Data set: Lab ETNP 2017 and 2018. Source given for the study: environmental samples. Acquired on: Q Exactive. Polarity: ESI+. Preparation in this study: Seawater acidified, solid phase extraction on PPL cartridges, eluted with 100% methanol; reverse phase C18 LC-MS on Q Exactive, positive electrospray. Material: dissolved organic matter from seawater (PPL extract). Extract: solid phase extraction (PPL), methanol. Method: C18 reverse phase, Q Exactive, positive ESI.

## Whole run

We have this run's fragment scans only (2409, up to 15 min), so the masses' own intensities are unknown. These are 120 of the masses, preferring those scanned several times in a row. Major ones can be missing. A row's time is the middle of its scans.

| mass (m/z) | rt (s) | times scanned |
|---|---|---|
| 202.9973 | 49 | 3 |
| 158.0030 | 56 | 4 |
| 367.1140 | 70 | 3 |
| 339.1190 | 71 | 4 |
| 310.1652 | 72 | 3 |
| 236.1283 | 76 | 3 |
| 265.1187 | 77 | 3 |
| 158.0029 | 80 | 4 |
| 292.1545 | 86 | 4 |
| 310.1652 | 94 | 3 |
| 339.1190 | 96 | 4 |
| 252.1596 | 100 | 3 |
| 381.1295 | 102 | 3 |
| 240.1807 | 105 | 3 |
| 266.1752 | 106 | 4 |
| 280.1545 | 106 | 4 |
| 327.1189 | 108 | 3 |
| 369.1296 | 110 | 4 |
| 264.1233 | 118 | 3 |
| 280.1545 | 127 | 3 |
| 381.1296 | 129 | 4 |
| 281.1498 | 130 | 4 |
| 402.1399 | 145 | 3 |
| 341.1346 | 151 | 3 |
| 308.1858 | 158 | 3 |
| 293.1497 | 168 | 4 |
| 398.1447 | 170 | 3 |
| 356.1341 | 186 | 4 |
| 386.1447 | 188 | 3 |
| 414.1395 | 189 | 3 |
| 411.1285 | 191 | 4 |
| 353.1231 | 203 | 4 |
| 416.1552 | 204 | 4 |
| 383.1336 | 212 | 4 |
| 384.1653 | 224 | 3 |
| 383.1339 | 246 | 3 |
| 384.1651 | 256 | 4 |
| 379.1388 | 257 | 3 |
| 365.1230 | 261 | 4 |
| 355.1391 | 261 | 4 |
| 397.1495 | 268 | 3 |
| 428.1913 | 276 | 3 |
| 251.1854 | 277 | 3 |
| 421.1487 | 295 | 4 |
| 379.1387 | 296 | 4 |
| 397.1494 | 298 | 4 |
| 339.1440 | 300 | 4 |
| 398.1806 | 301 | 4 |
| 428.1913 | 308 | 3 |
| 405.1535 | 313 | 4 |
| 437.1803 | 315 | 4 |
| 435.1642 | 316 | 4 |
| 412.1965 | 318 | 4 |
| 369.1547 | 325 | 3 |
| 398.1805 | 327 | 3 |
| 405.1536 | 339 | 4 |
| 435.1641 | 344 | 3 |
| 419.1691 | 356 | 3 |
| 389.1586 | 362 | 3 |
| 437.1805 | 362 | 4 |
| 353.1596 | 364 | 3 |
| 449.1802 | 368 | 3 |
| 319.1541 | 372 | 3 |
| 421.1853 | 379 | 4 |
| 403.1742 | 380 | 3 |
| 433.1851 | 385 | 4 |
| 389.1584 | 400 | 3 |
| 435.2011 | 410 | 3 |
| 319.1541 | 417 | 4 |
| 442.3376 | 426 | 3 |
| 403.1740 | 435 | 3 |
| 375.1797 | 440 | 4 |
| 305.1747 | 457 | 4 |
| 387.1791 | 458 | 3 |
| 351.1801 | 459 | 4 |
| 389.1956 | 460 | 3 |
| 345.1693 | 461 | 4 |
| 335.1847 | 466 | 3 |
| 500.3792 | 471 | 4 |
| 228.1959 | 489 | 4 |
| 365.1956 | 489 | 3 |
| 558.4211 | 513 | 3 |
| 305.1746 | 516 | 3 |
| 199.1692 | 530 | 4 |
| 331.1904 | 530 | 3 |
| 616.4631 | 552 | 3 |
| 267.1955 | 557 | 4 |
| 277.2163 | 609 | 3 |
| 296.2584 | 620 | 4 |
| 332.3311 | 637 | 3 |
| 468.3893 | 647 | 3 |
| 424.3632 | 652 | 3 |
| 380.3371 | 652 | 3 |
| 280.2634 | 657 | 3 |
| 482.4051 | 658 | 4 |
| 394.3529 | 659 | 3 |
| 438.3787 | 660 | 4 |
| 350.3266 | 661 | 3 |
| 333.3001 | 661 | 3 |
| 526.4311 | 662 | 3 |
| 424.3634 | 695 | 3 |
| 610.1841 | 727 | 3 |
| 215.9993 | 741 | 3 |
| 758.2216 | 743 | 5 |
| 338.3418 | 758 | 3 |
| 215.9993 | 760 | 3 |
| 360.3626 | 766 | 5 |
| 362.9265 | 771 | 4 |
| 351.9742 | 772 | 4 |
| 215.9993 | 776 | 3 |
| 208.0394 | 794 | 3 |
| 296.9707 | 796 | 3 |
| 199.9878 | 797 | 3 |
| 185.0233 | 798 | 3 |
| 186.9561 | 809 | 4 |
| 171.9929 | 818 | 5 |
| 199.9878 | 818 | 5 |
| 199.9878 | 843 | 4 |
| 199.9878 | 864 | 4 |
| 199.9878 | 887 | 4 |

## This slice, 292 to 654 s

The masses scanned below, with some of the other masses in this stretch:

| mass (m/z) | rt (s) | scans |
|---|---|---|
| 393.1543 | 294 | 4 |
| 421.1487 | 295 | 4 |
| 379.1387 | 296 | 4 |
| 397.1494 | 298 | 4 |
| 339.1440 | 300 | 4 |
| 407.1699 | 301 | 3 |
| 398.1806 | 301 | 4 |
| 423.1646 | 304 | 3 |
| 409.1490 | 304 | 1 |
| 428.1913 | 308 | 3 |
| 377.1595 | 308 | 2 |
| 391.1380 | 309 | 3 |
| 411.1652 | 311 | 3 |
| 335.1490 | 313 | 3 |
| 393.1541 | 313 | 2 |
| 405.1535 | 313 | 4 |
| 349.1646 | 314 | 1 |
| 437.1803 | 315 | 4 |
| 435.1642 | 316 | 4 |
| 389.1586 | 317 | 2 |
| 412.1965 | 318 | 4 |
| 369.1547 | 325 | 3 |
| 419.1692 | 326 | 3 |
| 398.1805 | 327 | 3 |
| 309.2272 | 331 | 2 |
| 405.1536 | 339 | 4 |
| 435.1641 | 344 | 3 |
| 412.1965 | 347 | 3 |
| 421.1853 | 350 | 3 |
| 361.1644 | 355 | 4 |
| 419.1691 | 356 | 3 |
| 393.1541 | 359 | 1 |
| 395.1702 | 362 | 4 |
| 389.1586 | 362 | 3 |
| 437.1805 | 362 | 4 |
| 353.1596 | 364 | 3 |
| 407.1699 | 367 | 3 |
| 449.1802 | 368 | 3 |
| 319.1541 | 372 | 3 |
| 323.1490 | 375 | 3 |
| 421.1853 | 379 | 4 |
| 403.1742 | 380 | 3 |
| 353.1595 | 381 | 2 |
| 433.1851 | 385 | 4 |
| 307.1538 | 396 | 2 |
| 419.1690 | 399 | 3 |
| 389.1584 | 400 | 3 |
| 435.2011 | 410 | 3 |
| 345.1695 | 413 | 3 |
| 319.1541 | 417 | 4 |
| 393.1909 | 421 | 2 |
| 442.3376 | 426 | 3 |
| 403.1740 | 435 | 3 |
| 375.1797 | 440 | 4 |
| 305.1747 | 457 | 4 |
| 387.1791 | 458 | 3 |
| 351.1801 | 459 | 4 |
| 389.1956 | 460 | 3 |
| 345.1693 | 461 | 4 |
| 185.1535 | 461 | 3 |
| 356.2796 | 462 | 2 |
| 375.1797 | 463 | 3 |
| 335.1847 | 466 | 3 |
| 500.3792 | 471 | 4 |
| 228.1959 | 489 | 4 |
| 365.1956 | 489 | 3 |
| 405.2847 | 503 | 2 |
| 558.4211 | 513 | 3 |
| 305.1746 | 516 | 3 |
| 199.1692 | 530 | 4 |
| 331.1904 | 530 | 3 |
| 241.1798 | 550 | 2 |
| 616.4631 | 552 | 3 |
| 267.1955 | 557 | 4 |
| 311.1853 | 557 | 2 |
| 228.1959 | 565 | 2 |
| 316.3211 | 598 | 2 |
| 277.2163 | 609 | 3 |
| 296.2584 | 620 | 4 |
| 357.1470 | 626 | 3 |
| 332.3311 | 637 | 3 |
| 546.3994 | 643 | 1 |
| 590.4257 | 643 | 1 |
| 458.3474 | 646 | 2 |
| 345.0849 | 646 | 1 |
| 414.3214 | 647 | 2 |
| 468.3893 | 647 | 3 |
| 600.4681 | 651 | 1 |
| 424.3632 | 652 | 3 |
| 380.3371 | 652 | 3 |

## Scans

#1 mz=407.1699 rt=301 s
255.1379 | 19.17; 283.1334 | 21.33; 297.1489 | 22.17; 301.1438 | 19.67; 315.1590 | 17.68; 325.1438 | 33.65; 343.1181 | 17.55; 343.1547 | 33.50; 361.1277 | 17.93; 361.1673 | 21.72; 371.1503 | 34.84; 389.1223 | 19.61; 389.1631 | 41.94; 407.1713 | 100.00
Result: C21H27O8+; most likely C21H26O8 as [M+H]+. No structure assigned.
Annotated peaks:
255.1379: C17H19O2+
283.1334: C18H19O3+
297.1489: C19H21O3+
301.1438: C18H21O4+
315.1590: C19H23O4+ (loss of C2H4O4)
325.1438: C20H21O4+
343.1181: C19H19O6+
343.1547: C20H23O5+ (loss of CH2O2 + H2O)
361.1277: C19H21O7+ (loss of C2H6O)
407.1713: precursor

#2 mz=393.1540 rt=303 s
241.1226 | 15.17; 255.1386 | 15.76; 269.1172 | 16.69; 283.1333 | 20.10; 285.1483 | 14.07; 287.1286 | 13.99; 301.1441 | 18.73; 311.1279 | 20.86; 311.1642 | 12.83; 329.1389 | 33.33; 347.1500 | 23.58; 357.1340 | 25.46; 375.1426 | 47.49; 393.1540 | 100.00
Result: The ion is C20H25O8+.
Annotated peaks:
241.1226: C16H17O2+
255.1386: C17H19O2+
269.1172: C17H17O3+
283.1333: C18H19O3+
285.1483: C18H21O3+
287.1286: C17H19O4+
301.1441: C18H21O4+ (loss of C2H4O4)
311.1279: C19H19O4+
329.1389: C19H21O5+ (loss of CH2O2 + H2O)
347.1500: C19H23O6+ (loss of CH2O2)
357.1340: C20H21O6+ (loss of 2 H2O)
393.1540: precursor

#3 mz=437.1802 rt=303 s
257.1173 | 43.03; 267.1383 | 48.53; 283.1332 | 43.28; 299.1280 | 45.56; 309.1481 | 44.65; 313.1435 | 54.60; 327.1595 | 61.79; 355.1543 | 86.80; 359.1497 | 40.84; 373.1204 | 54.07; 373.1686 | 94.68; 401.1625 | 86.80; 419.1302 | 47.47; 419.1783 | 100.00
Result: C22H29O9+; most likely C22H28O9 as [M+H]+. No structure assigned. This scan alone may not settle the call.
Annotated peaks:
257.1173: C16H17O3+
267.1383: C18H19O2+
283.1332: C18H19O3+
299.1280: C18H19O4+
309.1481: C20H21O3+
313.1435: C19H21O4+
327.1595: C20H23O4+
355.1543: C21H23O5+
359.1497: C20H23O6+ (loss of C2H6O3)

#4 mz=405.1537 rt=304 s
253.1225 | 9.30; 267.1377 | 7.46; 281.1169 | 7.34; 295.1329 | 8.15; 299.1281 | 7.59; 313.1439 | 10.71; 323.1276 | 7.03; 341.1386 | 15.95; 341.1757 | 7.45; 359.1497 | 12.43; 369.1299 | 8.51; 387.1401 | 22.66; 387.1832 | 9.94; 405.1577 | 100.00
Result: Likely calcium adduct ion: CaC15H29N2O8+.

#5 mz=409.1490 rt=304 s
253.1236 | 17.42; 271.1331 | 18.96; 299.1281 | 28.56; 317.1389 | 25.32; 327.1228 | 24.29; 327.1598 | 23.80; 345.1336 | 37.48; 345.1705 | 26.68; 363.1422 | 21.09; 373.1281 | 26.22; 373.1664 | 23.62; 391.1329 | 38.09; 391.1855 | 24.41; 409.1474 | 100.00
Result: C20H25O9+; most likely C20H24O9 as [M+H]+. No structure assigned.
Annotated peaks:
271.1331: C17H19O3+
299.1281: C18H19O4+
317.1389: C18H21O5+ (loss of C2H4O4)
327.1228: C19H19O5+
345.1336: C19H21O6+ (loss of CH2O2 + H2O)
373.1281: C20H21O7+ (loss of 2 H2O)
409.1474: precursor

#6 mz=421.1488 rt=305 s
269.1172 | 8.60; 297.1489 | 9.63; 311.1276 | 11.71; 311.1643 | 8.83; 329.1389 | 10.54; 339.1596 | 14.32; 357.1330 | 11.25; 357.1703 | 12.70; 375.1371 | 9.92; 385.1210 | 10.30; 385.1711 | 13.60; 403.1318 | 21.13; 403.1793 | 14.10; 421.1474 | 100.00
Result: The ion is C21H25O9+. This scan alone may not settle the call.
Annotated peaks:
269.1172: C17H17O3+
297.1489: C19H21O3+
311.1276: C19H19O4+
329.1389: C19H21O5+ (loss of C2H4O4)
357.1330: C20H21O6+ (loss of CH2O2 + H2O)
421.1474: precursor

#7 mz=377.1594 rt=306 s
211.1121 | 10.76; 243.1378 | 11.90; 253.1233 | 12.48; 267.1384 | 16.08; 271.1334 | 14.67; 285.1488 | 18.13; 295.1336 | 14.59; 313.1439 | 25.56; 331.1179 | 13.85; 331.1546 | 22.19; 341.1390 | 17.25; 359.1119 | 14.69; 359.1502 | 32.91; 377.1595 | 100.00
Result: The ion is C20H25O7+.
Annotated peaks:
211.1121: C15H15O+
243.1378: C16H19O2+
253.1233: C17H17O2+
267.1384: C18H19O2+
271.1334: C17H19O3+
285.1488: C18H21O3+ (loss of C2H4O4)
295.1336: C19H19O3+
313.1439: C19H21O4+ (loss of CH2O2 + H2O)
331.1179: C18H19O6+ (loss of C2H6O)
331.1546: C19H23O5+ (loss of CH2O2)
341.1390: C20H21O5+ (loss of 2 H2O)
377.1595: precursor

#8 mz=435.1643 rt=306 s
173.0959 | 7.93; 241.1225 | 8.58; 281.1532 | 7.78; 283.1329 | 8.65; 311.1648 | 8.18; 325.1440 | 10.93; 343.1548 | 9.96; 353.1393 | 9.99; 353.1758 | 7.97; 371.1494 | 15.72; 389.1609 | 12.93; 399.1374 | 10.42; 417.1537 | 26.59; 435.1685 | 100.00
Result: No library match. No confident formula. Losses from the precursor: H2O to 417.1537, CH2O2 + H2O to 371.1494.

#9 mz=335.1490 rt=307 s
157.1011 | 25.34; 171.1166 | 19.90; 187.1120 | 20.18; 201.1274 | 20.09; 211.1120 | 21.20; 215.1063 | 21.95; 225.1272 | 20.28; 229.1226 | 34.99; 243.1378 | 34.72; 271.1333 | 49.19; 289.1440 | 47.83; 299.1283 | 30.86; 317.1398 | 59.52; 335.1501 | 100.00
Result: C18H23O6+; most likely C18H22O6 as [M+H]+. No structure assigned.
Annotated peaks:
157.1011: C12H13+
171.1166: C13H15+
187.1120: C13H15O+
201.1274: C14H17O+
211.1120: C15H15O+
215.1063: C14H15O2+
225.1272: C16H17O+
229.1226: C15H17O2+
243.1378: C16H19O2+ (loss of C2H4O4)
271.1333: C17H19O3+ (loss of CH2O2 + H2O)
289.1440: C17H21O4+ (loss of CH2O2)
299.1283: C18H19O4+ (loss of 2 H2O)
335.1501: precursor

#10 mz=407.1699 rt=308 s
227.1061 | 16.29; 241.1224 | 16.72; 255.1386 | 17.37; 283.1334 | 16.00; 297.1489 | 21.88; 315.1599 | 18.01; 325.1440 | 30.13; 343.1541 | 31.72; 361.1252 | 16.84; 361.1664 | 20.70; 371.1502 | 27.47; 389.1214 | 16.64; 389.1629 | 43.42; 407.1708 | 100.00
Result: C21H27O8+; most likely C21H26O8 as [M+H]+. No structure assigned.
Annotated peaks:
227.1061: C15H15O2+
241.1224: C16H17O2+
255.1386: C17H19O2+
283.1334: C18H19O3+
297.1489: C19H21O3+
315.1599: C19H23O4+ (loss of C2H4O4)
325.1440: C20H21O4+
343.1541: C20H23O5+ (loss of CH2O2 + H2O)
371.1502: C21H23O6+ (loss of 2 H2O)
407.1708: precursor

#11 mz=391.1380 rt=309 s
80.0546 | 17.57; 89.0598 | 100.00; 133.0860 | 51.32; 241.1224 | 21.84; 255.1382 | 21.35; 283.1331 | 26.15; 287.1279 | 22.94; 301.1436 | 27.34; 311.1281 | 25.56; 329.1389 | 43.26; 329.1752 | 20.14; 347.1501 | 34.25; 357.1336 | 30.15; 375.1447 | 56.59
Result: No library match. Formula candidates: C20H23O8+, score 0.26. Small ions: 133.0860 C6H13O3+, 89.0598 C4H9O2+. Often a marker: 133.0860 (polyethylene glycol unit), 89.0598 (polyethylene glycol unit); isomers are possible.

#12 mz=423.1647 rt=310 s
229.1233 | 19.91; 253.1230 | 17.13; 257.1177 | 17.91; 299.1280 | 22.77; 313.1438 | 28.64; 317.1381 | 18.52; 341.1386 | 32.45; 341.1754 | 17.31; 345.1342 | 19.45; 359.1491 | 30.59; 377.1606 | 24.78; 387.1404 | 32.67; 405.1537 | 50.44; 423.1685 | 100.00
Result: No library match. No confident formula. Losses from the precursor: H2O to 405.1537, CH2O2 + H2O to 359.1491.

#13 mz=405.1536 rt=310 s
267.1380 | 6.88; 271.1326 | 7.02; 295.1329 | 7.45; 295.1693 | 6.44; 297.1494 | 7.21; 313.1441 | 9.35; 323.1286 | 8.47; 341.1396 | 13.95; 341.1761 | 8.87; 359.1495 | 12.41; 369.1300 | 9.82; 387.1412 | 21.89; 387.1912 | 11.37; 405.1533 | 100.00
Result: Likely calcium adduct ion: CaC15H29N2O8+.

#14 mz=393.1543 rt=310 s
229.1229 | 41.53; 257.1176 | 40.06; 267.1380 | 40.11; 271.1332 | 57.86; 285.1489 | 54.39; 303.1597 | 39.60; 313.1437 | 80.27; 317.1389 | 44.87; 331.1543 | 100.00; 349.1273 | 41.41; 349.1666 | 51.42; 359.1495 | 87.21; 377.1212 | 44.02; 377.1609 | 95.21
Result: Tentative composition C20H25O8+.
Annotated peaks:
229.1229: C15H17O2+
257.1176: C16H17O3+
267.1380: C18H19O2+
271.1332: C17H19O3+
285.1489: C18H21O3+
303.1597: C18H23O4+ (loss of C2H2O4)
313.1437: C19H21O4+ (loss of CH4O4)
317.1389: C18H21O5+ (loss of C2H4O3)
331.1543: C19H23O5+ (loss of CH2O3)
349.1273: C18H21O7+ (loss of C2H4O)

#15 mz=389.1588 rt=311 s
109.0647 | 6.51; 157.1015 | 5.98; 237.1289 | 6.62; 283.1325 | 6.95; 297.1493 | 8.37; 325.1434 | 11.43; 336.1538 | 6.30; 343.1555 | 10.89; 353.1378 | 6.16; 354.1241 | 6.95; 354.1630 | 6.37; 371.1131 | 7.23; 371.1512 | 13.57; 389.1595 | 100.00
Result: Tentative composition C21H25O7+. Another ion of the same compound would help confirm this.
Annotated peaks:
109.0647: C7H9O+
157.1015: C12H13+
283.1325: C18H19O3+
297.1493: C19H21O3+ (loss of C2H4O4)
325.1434: C20H21O4+ (loss of CH2O2 + H2O)
353.1378: C21H21O5+ (loss of 2 H2O)
389.1595: precursor

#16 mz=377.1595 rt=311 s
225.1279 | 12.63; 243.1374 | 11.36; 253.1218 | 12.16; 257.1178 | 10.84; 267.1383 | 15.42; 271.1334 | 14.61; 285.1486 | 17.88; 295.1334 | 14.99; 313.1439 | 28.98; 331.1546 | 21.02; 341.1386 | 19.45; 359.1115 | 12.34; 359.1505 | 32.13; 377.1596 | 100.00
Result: C20H25O7+; most likely C20H24O7 as [M+H]+. No structure assigned.
Ranked candidates for C20H24O7 [M+H]+:
Ailanthone, C=C1C(O)C2(O)OCC34C(CC5C(C)=CC(=O)C(O)C5(C)C23)OC(=O)CC14, p=0.07
CC1C(=O)OC2CC34C5CC(C(C)(C)C)C36CC(=O)OC6OC4(C(=O)O5)C21, p=0.05
Shinjudilactone, CC1=CC(=O)C(O)C2(C)C1CC1OC(=O)CC3C(C)C4(O)C(=O)OCC13C42, p=0.05
other, p=0.83
Annotated peaks:
225.1279: C16H17O+
243.1374: C16H19O2+
253.1218: C17H17O2+
257.1178: C16H17O3+
267.1383: C18H19O2+
271.1334: C17H19O3+
285.1486: C18H21O3+ (loss of C2H4O4)
295.1334: C19H19O3+
313.1439: C19H21O4+ (loss of CH2O2 + H2O)
331.1546: C19H23O5+ (loss of CH2O2)
341.1386: C20H21O5+ (loss of 2 H2O)
377.1596: precursor

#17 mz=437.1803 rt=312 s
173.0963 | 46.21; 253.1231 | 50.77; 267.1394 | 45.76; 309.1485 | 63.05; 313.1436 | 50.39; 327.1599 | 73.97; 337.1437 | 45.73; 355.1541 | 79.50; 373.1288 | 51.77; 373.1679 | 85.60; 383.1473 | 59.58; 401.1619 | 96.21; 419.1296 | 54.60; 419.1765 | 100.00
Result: C22H29O9+; most likely C22H28O9 as [M+H]+. No structure assigned.
Annotated peaks:
173.0963: C12H13O+
253.1231: C17H17O2+
309.1485: C20H21O3+
313.1436: C19H21O4+
327.1599: C20H23O4+
337.1437: C21H21O4+
355.1541: C21H23O5+
373.1288: C20H21O7+

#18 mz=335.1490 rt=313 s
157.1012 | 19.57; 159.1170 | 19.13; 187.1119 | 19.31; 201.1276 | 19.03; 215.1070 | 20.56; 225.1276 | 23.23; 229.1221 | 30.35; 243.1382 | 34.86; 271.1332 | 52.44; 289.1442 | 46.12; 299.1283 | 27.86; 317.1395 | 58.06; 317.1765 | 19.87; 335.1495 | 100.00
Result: C18H23O6+; most likely C18H22O6 as [M+H]+. No structure assigned.
Annotated peaks:
157.1012: C12H13+
159.1170: C12H15+
187.1119: C13H15O+
201.1276: C14H17O+
215.1070: C14H15O2+
225.1276: C16H17O+
229.1221: C15H17O2+
243.1382: C16H19O2+ (loss of C2H4O4)
271.1332: C17H19O3+ (loss of CH2O2 + H2O)
289.1442: C17H21O4+ (loss of CH2O2)
299.1283: C18H19O4+ (loss of 2 H2O)
317.1395: C18H21O5+ (loss of H2O)
335.1495: precursor

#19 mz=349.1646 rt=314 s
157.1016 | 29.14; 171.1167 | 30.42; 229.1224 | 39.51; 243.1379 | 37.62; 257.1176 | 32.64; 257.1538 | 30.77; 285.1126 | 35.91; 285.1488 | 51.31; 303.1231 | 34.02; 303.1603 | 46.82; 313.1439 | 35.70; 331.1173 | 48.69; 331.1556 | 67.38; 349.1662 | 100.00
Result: C19H25O6+; most likely C19H24O6 as [M+H]+. No structure assigned.
Annotated peaks:
157.1016: C12H13+
171.1167: C13H15+
229.1224: C15H17O2+
243.1379: C16H19O2+
257.1176: C16H17O3+ (loss of C3H8O3)
257.1538: C17H21O2+ (loss of C2H4O4)
285.1126: C17H17O4+
285.1488: C18H21O3+ (loss of CH2O2 + H2O)
303.1231: C17H19O5+ (loss of C2H6O)
313.1439: C19H21O4+ (loss of 2 H2O)
349.1662: precursor

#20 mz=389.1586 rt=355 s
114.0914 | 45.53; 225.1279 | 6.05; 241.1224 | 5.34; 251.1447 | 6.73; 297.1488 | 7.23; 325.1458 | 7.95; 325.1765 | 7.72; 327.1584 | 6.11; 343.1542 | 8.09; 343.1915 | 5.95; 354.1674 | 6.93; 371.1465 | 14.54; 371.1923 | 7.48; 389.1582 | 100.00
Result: Tentative composition C21H25O7+. This scan alone may not settle the call.

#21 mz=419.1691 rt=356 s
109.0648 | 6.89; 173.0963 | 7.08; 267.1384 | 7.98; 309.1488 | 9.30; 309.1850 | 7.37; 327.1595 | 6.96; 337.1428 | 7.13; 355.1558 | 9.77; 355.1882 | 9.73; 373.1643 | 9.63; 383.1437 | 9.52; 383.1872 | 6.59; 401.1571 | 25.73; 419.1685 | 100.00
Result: Tentative composition C22H27O8+.
Annotated peaks:
109.0648: C7H9O+
173.0963: C12H13O+
267.1384: C18H19O2+
309.1488: C20H21O3+
327.1595: C20H23O4+ (loss of C2H4O4)
337.1428: C21H21O4+
373.1643: C21H25O6+ (loss of CH2O2)
419.1685: precursor

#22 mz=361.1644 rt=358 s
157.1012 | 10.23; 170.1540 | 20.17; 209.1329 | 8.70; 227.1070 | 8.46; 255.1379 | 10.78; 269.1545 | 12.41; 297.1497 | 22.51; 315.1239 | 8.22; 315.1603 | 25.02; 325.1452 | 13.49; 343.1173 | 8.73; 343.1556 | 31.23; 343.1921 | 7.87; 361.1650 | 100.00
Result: C20H25O6+; most likely C20H24O6 as [M+H]+. No structure assigned.
Annotated peaks:
157.1012: C12H13+
209.1329: C16H17+
227.1070: C15H15O2+
255.1379: C17H19O2+
269.1545: C18H21O2+ (loss of C2H4O4)
361.1650: precursor

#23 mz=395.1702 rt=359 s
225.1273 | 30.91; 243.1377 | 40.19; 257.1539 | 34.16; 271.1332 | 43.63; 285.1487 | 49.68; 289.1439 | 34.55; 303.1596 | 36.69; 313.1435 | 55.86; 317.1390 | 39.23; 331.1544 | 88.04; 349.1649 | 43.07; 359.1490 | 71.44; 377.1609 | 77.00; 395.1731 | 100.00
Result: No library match. No confident formula. Losses from the precursor: H2O to 377.1609, 2 H2O to 359.1490, CH2O2 to 349.1649, CH2O2 + H2O to 331.1544.

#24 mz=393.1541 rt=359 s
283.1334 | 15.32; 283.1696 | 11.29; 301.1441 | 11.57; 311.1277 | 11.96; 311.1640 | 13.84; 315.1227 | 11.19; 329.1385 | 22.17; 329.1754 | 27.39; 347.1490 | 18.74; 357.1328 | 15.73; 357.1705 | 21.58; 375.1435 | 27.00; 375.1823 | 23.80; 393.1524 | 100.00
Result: C20H25O8+; most likely C20H24O8 as [M+H]+. No structure assigned.
Annotated peaks:
283.1334: C18H19O3+
301.1441: C18H21O4+ (loss of C2H4O4)
311.1277: C19H19O4+
315.1227: C18H19O5+ (loss of C2H6O3)
329.1385: C19H21O5+ (loss of CH2O2 + H2O)
347.1490: C19H23O6+ (loss of CH2O2)
357.1328: C20H21O6+ (loss of 2 H2O)
375.1435: C20H23O7+ (loss of H2O)
393.1524: precursor

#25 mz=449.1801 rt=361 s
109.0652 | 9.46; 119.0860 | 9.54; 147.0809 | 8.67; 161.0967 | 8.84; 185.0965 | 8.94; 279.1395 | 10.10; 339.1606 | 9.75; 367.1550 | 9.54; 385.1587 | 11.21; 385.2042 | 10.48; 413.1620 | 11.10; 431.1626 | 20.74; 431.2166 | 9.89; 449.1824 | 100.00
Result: The ion is C23H29O9+. This scan alone may not settle the call.
Annotated peaks:
109.0652: C7H9O+
119.0860: C9H11+
147.0809: C10H11O+
161.0967: C11H13O+
185.0965: C13H13O+
367.1550: C22H23O5+
449.1824: precursor

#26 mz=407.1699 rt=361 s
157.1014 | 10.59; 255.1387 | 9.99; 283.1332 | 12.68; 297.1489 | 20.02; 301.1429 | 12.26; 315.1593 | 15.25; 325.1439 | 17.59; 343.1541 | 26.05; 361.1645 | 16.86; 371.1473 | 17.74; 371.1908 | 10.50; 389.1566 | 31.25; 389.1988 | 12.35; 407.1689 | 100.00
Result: C21H27O8+; most likely C21H26O8 as [M+H]+. No structure assigned.
Annotated peaks:
157.1014: C12H13+
255.1387: C17H19O2+
283.1332: C18H19O3+
297.1489: C19H21O3+
301.1429: C18H21O4+
315.1593: C19H23O4+ (loss of C2H4O4)
325.1439: C20H21O4+
343.1541: C20H23O5+ (loss of CH2O2 + H2O)
361.1645: C20H25O6+ (loss of CH2O2)
407.1689: precursor

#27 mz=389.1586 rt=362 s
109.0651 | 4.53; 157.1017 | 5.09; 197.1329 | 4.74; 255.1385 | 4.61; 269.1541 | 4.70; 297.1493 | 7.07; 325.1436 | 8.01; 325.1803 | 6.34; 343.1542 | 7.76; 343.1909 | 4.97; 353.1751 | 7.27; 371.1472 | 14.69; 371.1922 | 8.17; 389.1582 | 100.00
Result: Tentative composition C21H25O7+. This scan alone may not settle the call.
Annotated peaks:
109.0651: C7H9O+
157.1017: C12H13+
197.1329: C15H17+
255.1385: C17H19O2+
269.1541: C18H21O2+
297.1493: C19H21O3+ (loss of C2H4O4)
325.1436: C20H21O4+ (loss of CH2O2 + H2O)
343.1542: C20H23O5+ (loss of CH2O2)
389.1582: precursor

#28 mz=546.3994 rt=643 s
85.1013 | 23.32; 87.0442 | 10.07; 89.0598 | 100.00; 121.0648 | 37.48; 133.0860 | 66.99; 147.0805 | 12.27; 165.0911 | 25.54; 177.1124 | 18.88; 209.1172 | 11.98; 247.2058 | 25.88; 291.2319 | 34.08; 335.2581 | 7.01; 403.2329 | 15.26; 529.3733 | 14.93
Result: [M+NH4]+ of C29H52O8; a weak lead is CCCCCCCCCc1ccc(OCCOCCOCCOCCOCCOCCOCCO)cc1 or something close to it. Likely class: Benzene and substituted derivatives.
Ranked candidates for C29H52O8 [M+NH4]+:
CCCCCCCCCc1ccc(OCCOCCOCCOCCOCCOCCOCCO)cc1, p=0.22
CCCCCCC(C)(C)c1ccc(OCCOCCOCCOCCOCCOCCOCCO)cc1, p=0.18
other, p=0.60
Annotated peaks:
85.1013: C6H13+
87.0442: C4H7O2+
121.0648: C8H9O+
147.0805: C10H11O+
165.0911: C10H13O2+
209.1172: C12H17O3+
247.2058: C17H27O+
291.2319: C19H31O2+
403.2329: C20H35O8+
529.3733: C29H53O8+ (loss of NH3)

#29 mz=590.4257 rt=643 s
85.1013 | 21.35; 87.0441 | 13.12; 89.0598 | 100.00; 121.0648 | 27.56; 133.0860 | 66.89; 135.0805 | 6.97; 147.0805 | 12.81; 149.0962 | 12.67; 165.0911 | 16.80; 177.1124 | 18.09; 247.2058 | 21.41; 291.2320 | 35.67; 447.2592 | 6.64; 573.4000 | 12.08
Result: [M+NH4]+ of C31H56O9; a weak lead is CCCCCCCCCc1ccc(OCCOCCOCCOCCOCCOCCOCCOCCO)cc1 or something close to it.
Ranked candidates for C31H56O9 [M+NH4]+:
CCCCCCCCCc1ccc(OCCOCCOCCOCCOCCOCCOCCOCCO)cc1, p=0.30
CCCCCCC(C)(C)c1ccc(OCCOCCOCCOCCOCCOCCOCCOCCO)cc1, p=0.20
other, p=0.50
Annotated peaks:
85.1013: C6H13+
87.0441: C4H7O2+
121.0648: C8H9O+
135.0805: C9H11O+
147.0805: C10H11O+
149.0962: C10H13O+
165.0911: C10H13O2+
247.2058: C17H27O+
291.2320: C19H31O2+
447.2592: C22H39O9+
573.4000: C31H57O9+ (loss of NH3)

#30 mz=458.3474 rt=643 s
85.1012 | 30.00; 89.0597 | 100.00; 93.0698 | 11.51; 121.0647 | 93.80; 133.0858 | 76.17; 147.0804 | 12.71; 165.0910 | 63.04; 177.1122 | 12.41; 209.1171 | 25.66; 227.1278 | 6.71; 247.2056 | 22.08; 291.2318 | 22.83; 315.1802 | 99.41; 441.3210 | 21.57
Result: C25H48NO6+; most likely C25H44O6 as [M+NH4]+. No structure assigned.
Ranked candidates for C25H44O6 [M+NH4]+:
CCCCCCC(C)(C)c1ccc(OCCOCCOCCOCCOCCO)cc1, p=0.28
CCCCCCCCCc1ccc(OCCOCCOCCOCCOCCO)cc1, p=0.14
other, p=0.58
Annotated peaks:
85.1012: C6H13+
93.0698: C7H9+
121.0647: C8H9O+
147.0804: C10H11O+
165.0910: C10H13O2+
209.1171: C12H17O3+
227.1278: C12H19O4+
247.2056: C17H27O+
315.1802: C16H27O6+
441.3210: C25H45O6+ (loss of NH3)

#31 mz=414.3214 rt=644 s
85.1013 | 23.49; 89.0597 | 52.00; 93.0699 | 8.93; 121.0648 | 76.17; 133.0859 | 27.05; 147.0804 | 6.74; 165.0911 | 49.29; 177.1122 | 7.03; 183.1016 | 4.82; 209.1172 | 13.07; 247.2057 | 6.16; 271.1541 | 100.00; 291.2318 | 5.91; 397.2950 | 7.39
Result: C23H44NO5+; most likely C23H40O5 as [M+NH4]+. No structure assigned.
Annotated peaks:
85.1013: C6H13+
93.0699: C7H9+
121.0648: C8H9O+
147.0804: C10H11O+
165.0911: C10H13O2+
183.1016: C10H15O3+
209.1172: C12H17O3+
271.1541: C14H23O5+
397.2950: C23H41O5+ (loss of NH3)

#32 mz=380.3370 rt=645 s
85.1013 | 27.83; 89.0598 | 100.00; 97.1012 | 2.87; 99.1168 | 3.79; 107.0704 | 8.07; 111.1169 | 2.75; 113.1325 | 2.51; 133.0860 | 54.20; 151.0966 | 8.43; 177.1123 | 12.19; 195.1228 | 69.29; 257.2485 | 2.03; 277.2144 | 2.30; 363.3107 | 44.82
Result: Likely 3,6,9,12-Tetraoxatetracosan-1-ol, CCCCCCCCCCCCOCCOCCOCCOCCO or a close isomer (C20H42O5, [M+NH4]+).
Annotated peaks:
85.1013: C6H13+
107.0704: C4H11O3+
151.0966: C6H15O4+
195.1228: C8H19O5+
363.3107: C20H43O5+ (loss of NH3)

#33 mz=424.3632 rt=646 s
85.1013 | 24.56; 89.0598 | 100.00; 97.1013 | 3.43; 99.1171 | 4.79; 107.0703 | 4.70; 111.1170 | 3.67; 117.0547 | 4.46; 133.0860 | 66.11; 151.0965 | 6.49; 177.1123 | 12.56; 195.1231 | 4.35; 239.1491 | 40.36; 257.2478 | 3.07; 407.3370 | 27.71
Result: Likely Laureth-5, CCCCCCCCCCCCOCCOCCOCCOCCOCCO or a close isomer (C22H46O6, [M+NH4]+).
Annotated peaks:
85.1013: C6H13+
99.1171: C7H15+
107.0703: C4H11O3+
117.0547: C5H9O3+
151.0965: C6H15O4+
195.1231: C8H19O5+
239.1491: C10H23O6+
407.3370: C22H47O6+ (loss of NH3)

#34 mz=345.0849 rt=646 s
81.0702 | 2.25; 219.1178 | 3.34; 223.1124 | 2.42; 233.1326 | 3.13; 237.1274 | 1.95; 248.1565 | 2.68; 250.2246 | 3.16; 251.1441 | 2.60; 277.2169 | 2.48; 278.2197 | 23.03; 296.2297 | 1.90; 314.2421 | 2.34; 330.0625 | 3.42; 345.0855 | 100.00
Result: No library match. No confident formula. Small ions: 81.0702 C6H9+.

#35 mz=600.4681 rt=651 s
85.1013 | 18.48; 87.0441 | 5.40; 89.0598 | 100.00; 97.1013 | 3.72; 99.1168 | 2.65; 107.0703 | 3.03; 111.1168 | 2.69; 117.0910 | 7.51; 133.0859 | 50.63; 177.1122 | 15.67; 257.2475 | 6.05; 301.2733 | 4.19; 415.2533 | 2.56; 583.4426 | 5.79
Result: [M+NH4]+ of C30H62O10; a weak lead is CCCCCCCCCCOCC(C)OCC(C)OCCOCCOCCOCCOCCOCCOCCO or something close to it.
Annotated peaks:
85.1013: C6H13+
87.0441: C4H7O2+
89.0598: C4H9O2+
117.0910: C6H13O2+
133.0859: C6H13O3+
177.1122: C8H17O4+
257.2475: C16H33O2+
301.2733: C18H37O3+
583.4426: C30H63O10+ (loss of NH3)

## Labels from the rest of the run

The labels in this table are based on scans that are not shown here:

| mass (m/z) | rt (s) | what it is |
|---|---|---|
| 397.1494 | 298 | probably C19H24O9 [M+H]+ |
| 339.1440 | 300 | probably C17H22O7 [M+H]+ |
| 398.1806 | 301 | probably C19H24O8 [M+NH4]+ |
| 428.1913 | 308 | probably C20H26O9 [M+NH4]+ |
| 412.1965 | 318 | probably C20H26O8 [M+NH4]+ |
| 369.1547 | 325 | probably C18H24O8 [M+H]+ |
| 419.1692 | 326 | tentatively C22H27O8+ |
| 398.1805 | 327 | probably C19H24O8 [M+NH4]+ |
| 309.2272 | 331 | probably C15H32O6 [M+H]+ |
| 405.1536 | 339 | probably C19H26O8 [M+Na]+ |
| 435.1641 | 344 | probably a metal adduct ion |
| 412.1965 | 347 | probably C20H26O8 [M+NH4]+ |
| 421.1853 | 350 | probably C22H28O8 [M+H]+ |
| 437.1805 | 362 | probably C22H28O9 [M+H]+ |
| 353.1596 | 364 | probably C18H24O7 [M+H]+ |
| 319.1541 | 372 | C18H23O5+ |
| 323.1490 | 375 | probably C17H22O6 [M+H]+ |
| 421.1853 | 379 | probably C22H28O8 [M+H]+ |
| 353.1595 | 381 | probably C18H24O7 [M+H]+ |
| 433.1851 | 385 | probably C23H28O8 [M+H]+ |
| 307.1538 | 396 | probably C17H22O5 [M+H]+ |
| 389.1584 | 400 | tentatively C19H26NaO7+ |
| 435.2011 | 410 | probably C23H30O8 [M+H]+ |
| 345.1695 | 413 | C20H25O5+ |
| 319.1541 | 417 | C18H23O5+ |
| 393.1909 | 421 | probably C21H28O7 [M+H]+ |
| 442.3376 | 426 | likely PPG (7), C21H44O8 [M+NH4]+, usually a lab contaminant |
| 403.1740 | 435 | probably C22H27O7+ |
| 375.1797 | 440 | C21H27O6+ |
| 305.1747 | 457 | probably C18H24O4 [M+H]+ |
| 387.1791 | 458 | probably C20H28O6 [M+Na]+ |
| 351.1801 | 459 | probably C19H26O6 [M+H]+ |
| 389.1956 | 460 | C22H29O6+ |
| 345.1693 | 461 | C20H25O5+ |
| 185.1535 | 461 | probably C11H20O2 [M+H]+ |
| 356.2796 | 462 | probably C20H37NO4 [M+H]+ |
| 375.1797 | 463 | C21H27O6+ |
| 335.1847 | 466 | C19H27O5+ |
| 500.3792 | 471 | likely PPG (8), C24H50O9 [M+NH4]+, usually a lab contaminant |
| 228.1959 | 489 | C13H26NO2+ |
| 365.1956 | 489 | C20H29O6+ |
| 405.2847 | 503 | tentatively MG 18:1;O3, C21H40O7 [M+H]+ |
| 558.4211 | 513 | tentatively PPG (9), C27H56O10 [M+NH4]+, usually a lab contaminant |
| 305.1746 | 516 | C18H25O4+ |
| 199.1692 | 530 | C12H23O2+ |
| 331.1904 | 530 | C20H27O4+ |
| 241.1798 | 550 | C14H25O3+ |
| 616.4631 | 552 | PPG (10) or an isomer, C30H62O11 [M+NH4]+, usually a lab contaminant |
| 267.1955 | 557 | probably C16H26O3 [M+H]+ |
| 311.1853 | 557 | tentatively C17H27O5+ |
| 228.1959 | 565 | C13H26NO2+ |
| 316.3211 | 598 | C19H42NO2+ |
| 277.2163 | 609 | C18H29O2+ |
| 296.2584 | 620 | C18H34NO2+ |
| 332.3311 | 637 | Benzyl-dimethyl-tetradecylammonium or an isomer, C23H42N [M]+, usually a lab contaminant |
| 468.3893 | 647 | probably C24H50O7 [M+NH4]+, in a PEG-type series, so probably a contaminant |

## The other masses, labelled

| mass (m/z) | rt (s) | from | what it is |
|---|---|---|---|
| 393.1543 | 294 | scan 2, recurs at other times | C20H25O8+ (perhaps background, or a peak's tail) |
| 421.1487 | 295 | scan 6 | probably C21H25O9+ |
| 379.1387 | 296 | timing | probably [M+H-H2O]+ of the molecule that gives 397.1494 (C19H24O9) |
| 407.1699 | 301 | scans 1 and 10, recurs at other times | probably C21H26O8 [M+H]+ (perhaps background, or a peak's tail) |
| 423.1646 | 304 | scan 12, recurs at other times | unlabelled (perhaps background, or a peak's tail) |
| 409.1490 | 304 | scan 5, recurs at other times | probably C20H24O9 [M+H]+ (perhaps background, or a peak's tail) |
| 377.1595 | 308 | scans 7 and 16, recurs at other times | probably C20H24O7 [M+H]+ (perhaps background, or a peak's tail) |
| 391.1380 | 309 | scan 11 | unlabelled |
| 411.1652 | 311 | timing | probably [M+H]+ of the molecule that gives 428.1913 (C20H26O9) |
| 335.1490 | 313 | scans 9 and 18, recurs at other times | probably C18H22O6 [M+H]+ (perhaps background, or a peak's tail) |
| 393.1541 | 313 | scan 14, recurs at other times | tentatively C20H25O8+ (perhaps background, or a peak's tail) |
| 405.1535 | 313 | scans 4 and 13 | probably a calcium adduct ion |
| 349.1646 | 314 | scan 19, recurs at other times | probably C19H24O6 [M+H]+ (perhaps background, or a peak's tail) |
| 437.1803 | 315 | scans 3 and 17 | probably C22H28O9 [M+H]+ |
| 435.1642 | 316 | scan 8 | unlabelled |
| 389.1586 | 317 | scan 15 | tentatively C21H25O7+ |
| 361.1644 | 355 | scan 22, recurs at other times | probably C20H24O6 [M+H]+ (perhaps background, or a peak's tail) |
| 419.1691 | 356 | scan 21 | tentatively C22H27O8+ |
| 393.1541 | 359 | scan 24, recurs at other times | probably C20H24O8 [M+H]+ (perhaps background, or a peak's tail) |
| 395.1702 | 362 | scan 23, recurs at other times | unlabelled (perhaps background, or a peak's tail) |
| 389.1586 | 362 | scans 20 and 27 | tentatively C21H25O7+ |
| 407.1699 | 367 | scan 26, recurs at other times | probably C21H26O8 [M+H]+ (perhaps background, or a peak's tail) |
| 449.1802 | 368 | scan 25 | probably C23H29O9+ |
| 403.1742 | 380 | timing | probably [M+H-H2O]+ of the molecule that gives 421.1853 (C22H28O8) |
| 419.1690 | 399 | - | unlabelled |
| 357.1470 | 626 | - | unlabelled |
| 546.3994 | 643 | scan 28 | tentatively CCCCCCCCCc1ccc(OCCOCCOCCOCCOCCOCCOCCO)cc1 or an isomer, C29H52O8 [M+NH4]+, usually a lab contaminant |
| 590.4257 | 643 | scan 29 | tentatively CCCCCCCCCc1ccc(OCCOCCOCCOCCOCCOCCOCCOCCO)cc1 or an isomer, C31H56O9 [M+NH4]+, usually a lab contaminant |
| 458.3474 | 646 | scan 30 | probably C25H44O6 [M+NH4]+, in a PEG-type series, so probably a contaminant |
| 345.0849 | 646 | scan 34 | unlabelled |
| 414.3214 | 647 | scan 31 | probably C23H40O5 [M+NH4]+, in a PEG-type series, so probably a contaminant |
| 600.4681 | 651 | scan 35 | tentatively CCCCCCCCCCOCC(C)OCC(C)OCCOCCOCCOCCOCCOCCOCCO or an isomer, C30H62O10 [M+NH4]+, usually a lab contaminant |
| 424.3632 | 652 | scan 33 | likely Laureth-5 or an isomer, C22H46O6 [M+NH4]+, usually a lab contaminant |
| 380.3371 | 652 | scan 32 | likely 3,6,9,12-Tetraoxatetracosan-1-ol or an isomer, C20H42O5 [M+NH4]+, usually a lab contaminant |

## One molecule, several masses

- At 298 s, 2 masses probably come from one molecule, C19H24O9: 397.1494 [M+H]+ and 379.1387 [M+H-H2O]+.
- At 308 s, 2 masses probably come from one molecule, C20H26O9: 428.1913 [M+NH4]+ and 411.1652 [M+H]+.
- At 379 s, 2 masses probably come from one molecule, C22H28O8: 421.1853 [M+H]+ and 403.1742 [M+H-H2O]+.